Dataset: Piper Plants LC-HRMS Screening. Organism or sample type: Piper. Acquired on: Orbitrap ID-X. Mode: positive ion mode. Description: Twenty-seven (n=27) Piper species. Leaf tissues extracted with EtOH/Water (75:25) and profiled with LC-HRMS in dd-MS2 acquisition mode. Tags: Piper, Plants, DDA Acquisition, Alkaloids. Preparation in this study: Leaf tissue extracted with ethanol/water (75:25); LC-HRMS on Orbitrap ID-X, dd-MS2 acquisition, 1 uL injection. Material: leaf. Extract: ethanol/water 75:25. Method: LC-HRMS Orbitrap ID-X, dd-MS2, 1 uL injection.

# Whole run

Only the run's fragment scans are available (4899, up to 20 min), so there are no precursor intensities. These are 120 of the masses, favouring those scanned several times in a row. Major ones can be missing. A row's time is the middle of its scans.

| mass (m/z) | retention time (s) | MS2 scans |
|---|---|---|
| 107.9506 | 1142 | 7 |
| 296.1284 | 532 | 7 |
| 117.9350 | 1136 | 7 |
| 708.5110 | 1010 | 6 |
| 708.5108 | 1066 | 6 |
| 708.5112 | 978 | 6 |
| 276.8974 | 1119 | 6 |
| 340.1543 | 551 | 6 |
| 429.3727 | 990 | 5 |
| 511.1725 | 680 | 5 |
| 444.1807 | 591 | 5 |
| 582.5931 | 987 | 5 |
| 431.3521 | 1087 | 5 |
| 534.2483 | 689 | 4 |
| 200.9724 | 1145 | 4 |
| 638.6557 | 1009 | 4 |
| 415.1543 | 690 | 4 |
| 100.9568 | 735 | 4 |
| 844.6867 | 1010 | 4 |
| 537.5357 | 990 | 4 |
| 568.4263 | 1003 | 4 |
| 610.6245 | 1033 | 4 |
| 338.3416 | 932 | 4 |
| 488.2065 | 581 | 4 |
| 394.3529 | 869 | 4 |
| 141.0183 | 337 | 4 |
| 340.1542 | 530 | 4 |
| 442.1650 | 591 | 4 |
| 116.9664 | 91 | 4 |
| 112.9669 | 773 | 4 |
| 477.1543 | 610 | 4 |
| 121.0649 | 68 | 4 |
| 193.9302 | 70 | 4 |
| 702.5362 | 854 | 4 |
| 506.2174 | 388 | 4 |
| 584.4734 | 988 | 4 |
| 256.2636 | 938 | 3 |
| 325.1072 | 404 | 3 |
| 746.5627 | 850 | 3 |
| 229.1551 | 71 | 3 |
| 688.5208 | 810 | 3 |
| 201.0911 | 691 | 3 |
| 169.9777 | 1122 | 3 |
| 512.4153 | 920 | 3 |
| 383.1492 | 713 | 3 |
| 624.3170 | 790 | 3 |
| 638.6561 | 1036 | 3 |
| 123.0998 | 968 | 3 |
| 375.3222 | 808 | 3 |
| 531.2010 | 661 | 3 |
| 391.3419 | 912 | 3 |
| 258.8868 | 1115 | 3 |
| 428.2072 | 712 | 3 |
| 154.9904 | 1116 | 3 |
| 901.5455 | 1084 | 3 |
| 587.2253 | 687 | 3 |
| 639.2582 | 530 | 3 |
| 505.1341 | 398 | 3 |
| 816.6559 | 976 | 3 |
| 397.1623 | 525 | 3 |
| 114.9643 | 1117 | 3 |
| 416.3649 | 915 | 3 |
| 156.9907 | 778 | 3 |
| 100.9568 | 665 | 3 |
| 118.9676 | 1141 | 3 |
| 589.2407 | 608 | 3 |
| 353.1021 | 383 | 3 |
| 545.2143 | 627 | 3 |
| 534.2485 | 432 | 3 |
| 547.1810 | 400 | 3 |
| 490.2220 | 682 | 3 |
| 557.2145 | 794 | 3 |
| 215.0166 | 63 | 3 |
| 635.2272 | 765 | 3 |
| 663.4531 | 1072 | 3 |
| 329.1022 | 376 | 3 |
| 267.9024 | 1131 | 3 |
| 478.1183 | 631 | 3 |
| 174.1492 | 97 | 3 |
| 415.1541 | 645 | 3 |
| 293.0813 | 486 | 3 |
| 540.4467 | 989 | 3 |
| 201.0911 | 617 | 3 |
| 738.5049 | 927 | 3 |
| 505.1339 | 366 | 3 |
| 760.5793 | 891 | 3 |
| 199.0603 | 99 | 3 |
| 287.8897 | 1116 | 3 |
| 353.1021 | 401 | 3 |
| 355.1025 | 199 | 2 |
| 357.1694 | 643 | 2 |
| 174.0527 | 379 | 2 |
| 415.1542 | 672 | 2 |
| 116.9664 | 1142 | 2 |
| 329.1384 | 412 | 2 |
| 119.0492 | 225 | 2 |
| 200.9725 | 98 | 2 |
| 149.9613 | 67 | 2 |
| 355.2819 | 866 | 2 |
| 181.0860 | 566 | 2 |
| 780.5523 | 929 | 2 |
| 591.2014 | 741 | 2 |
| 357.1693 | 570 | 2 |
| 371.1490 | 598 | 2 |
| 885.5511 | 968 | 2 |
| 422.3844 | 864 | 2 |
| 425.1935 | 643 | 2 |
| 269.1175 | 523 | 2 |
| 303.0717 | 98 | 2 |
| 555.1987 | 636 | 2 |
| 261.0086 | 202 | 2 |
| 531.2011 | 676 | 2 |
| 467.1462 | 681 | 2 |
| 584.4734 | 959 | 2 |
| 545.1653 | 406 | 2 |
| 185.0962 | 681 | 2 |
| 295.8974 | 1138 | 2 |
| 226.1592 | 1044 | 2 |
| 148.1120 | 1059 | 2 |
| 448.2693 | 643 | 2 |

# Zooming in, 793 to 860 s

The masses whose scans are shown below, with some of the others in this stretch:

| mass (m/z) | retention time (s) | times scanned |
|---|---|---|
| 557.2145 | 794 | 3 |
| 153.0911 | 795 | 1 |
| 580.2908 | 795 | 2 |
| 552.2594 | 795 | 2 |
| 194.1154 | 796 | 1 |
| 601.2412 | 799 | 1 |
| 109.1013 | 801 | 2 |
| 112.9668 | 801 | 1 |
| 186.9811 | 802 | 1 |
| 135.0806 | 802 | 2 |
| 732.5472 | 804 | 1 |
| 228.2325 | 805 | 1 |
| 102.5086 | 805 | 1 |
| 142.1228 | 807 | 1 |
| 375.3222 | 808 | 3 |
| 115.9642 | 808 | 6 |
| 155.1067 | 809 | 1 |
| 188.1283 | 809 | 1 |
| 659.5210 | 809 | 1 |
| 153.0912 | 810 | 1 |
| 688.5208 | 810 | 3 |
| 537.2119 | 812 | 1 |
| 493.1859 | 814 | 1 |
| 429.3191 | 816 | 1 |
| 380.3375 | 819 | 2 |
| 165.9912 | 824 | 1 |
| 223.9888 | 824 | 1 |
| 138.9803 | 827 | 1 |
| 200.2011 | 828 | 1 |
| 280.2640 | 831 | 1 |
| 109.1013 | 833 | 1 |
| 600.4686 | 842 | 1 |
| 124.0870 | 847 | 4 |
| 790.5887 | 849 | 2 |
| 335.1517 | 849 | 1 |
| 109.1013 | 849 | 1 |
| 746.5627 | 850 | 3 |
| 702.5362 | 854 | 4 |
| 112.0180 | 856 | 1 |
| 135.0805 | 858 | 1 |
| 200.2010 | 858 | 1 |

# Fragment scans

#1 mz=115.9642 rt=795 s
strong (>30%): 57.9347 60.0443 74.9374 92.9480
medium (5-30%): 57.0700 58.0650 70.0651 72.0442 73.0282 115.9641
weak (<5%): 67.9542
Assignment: Reads as nickel adduct ion (NiC2H4NO+). Confidence 0.86.

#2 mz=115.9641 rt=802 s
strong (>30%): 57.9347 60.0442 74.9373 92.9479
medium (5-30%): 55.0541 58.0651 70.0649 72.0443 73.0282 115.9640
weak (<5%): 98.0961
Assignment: Reads as nickel adduct ion (NiC2H4NO+). Confidence 0.86.

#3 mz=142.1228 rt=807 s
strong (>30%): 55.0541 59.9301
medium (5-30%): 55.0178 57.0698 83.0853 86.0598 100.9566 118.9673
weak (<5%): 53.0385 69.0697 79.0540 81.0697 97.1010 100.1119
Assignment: Ion formula C8H16NO+; adduct and structure open. Confidence 0.99.
Assigned peaks:
  100.1119: C6H14N+ (loss of C2H2O)
  86.0598: C4H8NO+ (loss of C4H8)
  83.0853: C6H11+ (loss of C2H5NO)
  57.0698: C4H9+ (loss of C4H7NO)
  55.0541: C4H7+ (loss of C4H9NO)
  55.0178: C3H3O+ (loss of C5H13N)

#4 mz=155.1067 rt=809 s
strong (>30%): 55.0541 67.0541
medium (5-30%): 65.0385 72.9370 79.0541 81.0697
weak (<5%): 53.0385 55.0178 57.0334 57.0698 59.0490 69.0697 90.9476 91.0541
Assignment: Ion formula C9H15O2+; adduct and structure open. Confidence 1.00.
Assigned peaks:
  91.0541: C7H7+
  81.0697: C6H9+ (loss of C3H6O2)
  79.0541: C6H7+ (loss of C3H8O2)
  67.0541: C5H7+ (loss of C4H8O2)
  65.0385: C5H5+ (loss of C4H10O2)
  55.0541: C4H7+

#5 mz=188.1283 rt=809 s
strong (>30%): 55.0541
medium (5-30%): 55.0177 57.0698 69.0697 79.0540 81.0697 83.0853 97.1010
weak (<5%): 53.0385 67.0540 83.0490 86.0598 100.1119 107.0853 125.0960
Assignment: Ion formula C9H18NO3+; adduct and structure open. Confidence 1.00.
Assigned peaks:
  97.1010: C7H13+ (loss of C2H5NO3)
  86.0598: C4H8NO+
  83.0853: C6H11+
  81.0697: C6H9+
  79.0540: C6H7+
  69.0697: C5H9+
  57.0698: C4H9+
  55.0541: C4H7+
  55.0177: C3H3O+

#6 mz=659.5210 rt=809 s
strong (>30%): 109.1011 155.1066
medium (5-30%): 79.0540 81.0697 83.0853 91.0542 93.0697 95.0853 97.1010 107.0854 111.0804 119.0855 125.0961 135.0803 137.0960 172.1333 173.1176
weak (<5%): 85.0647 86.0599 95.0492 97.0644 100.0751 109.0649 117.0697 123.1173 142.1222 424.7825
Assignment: Best ion formula, uncertain: C36H71N2O8+. This ion alone may not settle the call. Confidence 0.70.
Assigned peaks:
  173.1176: C9H17O3+
  172.1333: C9H18NO2+
  155.1066: C9H15O2+
  137.0960: C9H13O+
  135.0803: C9H11O+
  125.0961: C8H13O+
  119.0855: C9H11+
  111.0804: C7H11O+
  109.1011: C8H13+
  109.0649: C7H9O+
  107.0854: C8H11+
  97.1010: C7H13+
  95.0853: C7H11+
  93.0697: C7H9+
  91.0542: C7H7+
  83.0853: C6H11+
  81.0697: C6H9+
  79.0540: C6H7+

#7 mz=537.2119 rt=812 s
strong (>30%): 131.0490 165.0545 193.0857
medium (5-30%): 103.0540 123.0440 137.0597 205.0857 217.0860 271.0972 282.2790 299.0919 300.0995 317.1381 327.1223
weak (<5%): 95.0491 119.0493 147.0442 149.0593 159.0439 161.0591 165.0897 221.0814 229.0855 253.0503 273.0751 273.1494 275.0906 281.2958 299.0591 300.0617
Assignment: Level 4: C30H33O9+.
Assigned peaks:
  327.1223: C19H19O5+
  317.1381: C18H21O5+
  299.0919: C17H15O5+
  229.0855: C14H13O3+
  221.0814: C12H13O4+
  217.0860: C13H13O3+
  205.0857: C12H13O3+
  193.0857: C11H13O3+
  165.0545: C9H9O3+
  137.0597: C8H9O2+
  131.0490: C9H7O+
  123.0440: C7H7O2+
  103.0540: C8H7+

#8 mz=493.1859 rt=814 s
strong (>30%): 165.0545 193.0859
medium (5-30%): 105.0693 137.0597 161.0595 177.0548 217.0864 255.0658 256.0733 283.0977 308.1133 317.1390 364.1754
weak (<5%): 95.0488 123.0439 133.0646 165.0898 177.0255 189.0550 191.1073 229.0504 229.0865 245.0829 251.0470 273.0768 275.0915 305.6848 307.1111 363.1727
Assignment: Fragments with one fitting formula: 137.0597 C8H9O2+, 105.0693 C8H9+.

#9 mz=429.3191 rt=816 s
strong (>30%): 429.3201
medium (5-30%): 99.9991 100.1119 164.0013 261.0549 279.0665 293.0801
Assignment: Ion formula C22H46NaO6+; adduct and structure open. This ion alone may not settle the call.

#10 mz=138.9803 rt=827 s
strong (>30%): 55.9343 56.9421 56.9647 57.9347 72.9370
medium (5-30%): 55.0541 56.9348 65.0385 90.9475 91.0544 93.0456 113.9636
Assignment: Reads as inorganic or metal-containing ion. Confidence 0.80.

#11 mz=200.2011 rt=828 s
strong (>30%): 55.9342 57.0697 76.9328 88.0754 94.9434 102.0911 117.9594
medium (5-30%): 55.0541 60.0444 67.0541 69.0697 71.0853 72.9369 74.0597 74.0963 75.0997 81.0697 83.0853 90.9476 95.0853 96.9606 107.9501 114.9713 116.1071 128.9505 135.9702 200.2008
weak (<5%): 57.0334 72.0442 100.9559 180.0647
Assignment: Ion C12H26NO+, likely [M+H]+ of C12H25NO; structure open. Much of the strong signal is not assigned to this ion.

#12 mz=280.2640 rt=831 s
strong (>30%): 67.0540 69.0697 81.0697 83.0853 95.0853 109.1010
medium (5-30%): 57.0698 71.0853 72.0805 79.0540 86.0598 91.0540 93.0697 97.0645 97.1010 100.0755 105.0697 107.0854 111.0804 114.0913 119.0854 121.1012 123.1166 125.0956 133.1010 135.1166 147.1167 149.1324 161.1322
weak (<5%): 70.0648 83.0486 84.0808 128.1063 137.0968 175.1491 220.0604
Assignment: Ion formula C18H34NO+; adduct and structure open. Confidence 1.00. Likely class: Fatty Acyls.
Assigned peaks:
  149.1324: C11H17+
  147.1167: C11H15+
  137.0968: C9H13O+
  135.1166: C10H15+
  133.1010: C10H13+
  128.1063: C7H14NO+
  125.0956: C8H13O+
  123.1166: C9H15+
  121.1012: C9H13+
  119.0854: C9H11+
  114.0913: C6H12NO+
  111.0804: C7H11O+
  109.1010: C8H13+
  107.0854: C8H11+
  105.0697: C8H9+
  100.0755: C5H10NO+
  97.1010: C7H13+
  97.0645: C6H9O+
  95.0853: C7H11+
  93.0697: C7H9+
  91.0540: C7H7+
  86.0598: C4H8NO+
  84.0808: C5H10N+
  83.0853: C6H11+
  81.0697: C6H9+
  79.0540: C6H7+
  72.0805: C4H10N+
  71.0853: C5H11+
  70.0648: C4H8N+
  69.0697: C5H9+
  67.0540: C5H7+
  57.0698: C4H9+

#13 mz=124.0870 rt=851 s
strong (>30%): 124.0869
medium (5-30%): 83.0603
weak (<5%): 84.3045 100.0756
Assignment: Ion formula C6H10N3+; adduct and structure open. A better scan would help confirm this. Confidence 0.98.
Assigned peaks:
  124.0869: C6H10N3+ (precursor)
  83.0603: C4H7N2+ (loss of C2H3N)

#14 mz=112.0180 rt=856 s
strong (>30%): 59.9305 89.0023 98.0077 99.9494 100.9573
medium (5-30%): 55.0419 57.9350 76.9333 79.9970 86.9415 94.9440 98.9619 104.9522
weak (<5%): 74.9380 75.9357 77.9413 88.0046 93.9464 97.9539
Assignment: Reads as inorganic or metal-containing ion. Confidence 0.80.

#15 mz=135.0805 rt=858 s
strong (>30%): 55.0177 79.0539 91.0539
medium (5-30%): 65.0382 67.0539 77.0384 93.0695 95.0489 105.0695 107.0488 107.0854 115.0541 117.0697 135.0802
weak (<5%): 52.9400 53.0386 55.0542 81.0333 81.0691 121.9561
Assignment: Ion formula C9H11O+; adduct and structure open. Confidence 0.99.
Assigned peaks:
  135.0802: C9H11O+ (precursor)
  117.0697: C9H9+ (loss of H2O)
  107.0854: C8H11+ (loss of CO)
  107.0488: C7H7O+ (loss of C2H4)
  105.0695: C8H9+ (loss of CH2O)
  95.0489: C6H7O+ (loss of C3H4)
  93.0695: C7H9+ (loss of C2H2O)
  91.0539: C7H7+ (loss of C2H4O)
  81.0333: C5H5O+ (loss of C4H6)
  79.0539: C6H7+ (loss of C3H4O)
  77.0384: C6H5+ (loss of C3H6O)
  67.0539: C5H7+ (loss of C4H4O)
  65.0382: C5H5+ (loss of C4H6O)
  55.0177: C3H3O+ (loss of C6H8)
  53.0386: C4H5+ (loss of C5H6O)

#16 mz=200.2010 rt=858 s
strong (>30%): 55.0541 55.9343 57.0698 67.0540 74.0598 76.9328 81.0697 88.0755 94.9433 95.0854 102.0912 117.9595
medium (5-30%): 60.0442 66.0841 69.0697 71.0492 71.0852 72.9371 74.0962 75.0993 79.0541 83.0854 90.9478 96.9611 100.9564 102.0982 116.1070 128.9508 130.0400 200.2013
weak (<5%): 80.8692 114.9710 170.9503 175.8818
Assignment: Ion C12H26NO+, likely [M+H]+ of C12H25NO; structure open. Confidence 0.97.
Assigned peaks:
  200.2013: C12H26NO+ (precursor)
  116.1070: C6H14NO+ (loss of C6H12)
  102.0912: C5H12NO+ (loss of C7H14)
  95.0854: C7H11+
  88.0755: C4H10NO+
  83.0854: C6H11+
  81.0697: C6H9+
  79.0541: C6H7+
  74.0962: C4H12N+
  74.0598: C3H8NO+
  71.0852: C5H11+
  71.0492: C4H7O+
  69.0697: C5H9+
  67.0540: C5H7+
  60.0442: C2H6NO+
  57.0698: C4H9+
  55.0541: C4H7+
Structure candidates for C12H25NO [M+H]+, most likely first:
  Dodecanamide, CCCCCCCCCCCC(N)=O, p=0.21
  other, p=0.79

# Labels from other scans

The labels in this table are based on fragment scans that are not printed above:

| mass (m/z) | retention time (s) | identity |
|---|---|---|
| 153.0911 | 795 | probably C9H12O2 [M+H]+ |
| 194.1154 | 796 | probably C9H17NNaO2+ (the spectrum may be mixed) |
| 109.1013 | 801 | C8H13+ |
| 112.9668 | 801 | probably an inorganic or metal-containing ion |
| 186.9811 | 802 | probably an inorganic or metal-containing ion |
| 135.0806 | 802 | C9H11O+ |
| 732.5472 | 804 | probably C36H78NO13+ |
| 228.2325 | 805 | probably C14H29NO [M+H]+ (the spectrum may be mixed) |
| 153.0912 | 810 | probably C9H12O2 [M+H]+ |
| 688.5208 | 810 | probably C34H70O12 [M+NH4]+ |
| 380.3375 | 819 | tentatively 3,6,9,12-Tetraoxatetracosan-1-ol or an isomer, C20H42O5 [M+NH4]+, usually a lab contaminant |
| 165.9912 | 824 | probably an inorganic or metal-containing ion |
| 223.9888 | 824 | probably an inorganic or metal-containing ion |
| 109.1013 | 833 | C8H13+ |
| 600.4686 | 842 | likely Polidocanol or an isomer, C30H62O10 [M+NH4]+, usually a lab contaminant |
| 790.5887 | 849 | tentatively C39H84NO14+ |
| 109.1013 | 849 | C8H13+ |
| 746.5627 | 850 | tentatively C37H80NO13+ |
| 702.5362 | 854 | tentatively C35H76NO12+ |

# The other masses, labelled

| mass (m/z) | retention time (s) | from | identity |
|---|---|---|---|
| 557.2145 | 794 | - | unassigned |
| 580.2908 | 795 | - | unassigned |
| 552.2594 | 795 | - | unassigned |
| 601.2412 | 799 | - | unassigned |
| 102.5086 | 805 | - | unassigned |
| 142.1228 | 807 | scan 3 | C8H16NO+ |
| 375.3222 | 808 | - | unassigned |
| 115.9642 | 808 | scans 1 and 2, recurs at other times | probably a nickel adduct ion (perhaps background, or a peak's tail) |
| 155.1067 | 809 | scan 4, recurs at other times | C9H15O2+ (perhaps background, or a peak's tail) |
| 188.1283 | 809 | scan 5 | C9H18NO3+ |
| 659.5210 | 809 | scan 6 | tentatively C36H71N2O8+ |
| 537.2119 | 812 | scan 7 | C30H33O9+ |
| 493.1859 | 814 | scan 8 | unassigned |
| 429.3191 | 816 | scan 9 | probably C22H46NaO6+ |
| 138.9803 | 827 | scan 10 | probably an inorganic or metal-containing ion |
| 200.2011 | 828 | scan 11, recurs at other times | probably C12H25NO [M+H]+ (the spectrum may be mixed) (perhaps background, or a peak's tail) |
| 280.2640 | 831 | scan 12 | C18H34NO+ |
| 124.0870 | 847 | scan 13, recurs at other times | probably C6H10N3+ (perhaps background, or a peak's tail) |
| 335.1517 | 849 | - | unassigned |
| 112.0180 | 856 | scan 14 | probably an inorganic or metal-containing ion |
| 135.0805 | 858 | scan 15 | C9H11O+ |
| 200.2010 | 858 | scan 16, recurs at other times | probably C12H25NO [M+H]+ (perhaps background, or a peak's tail) |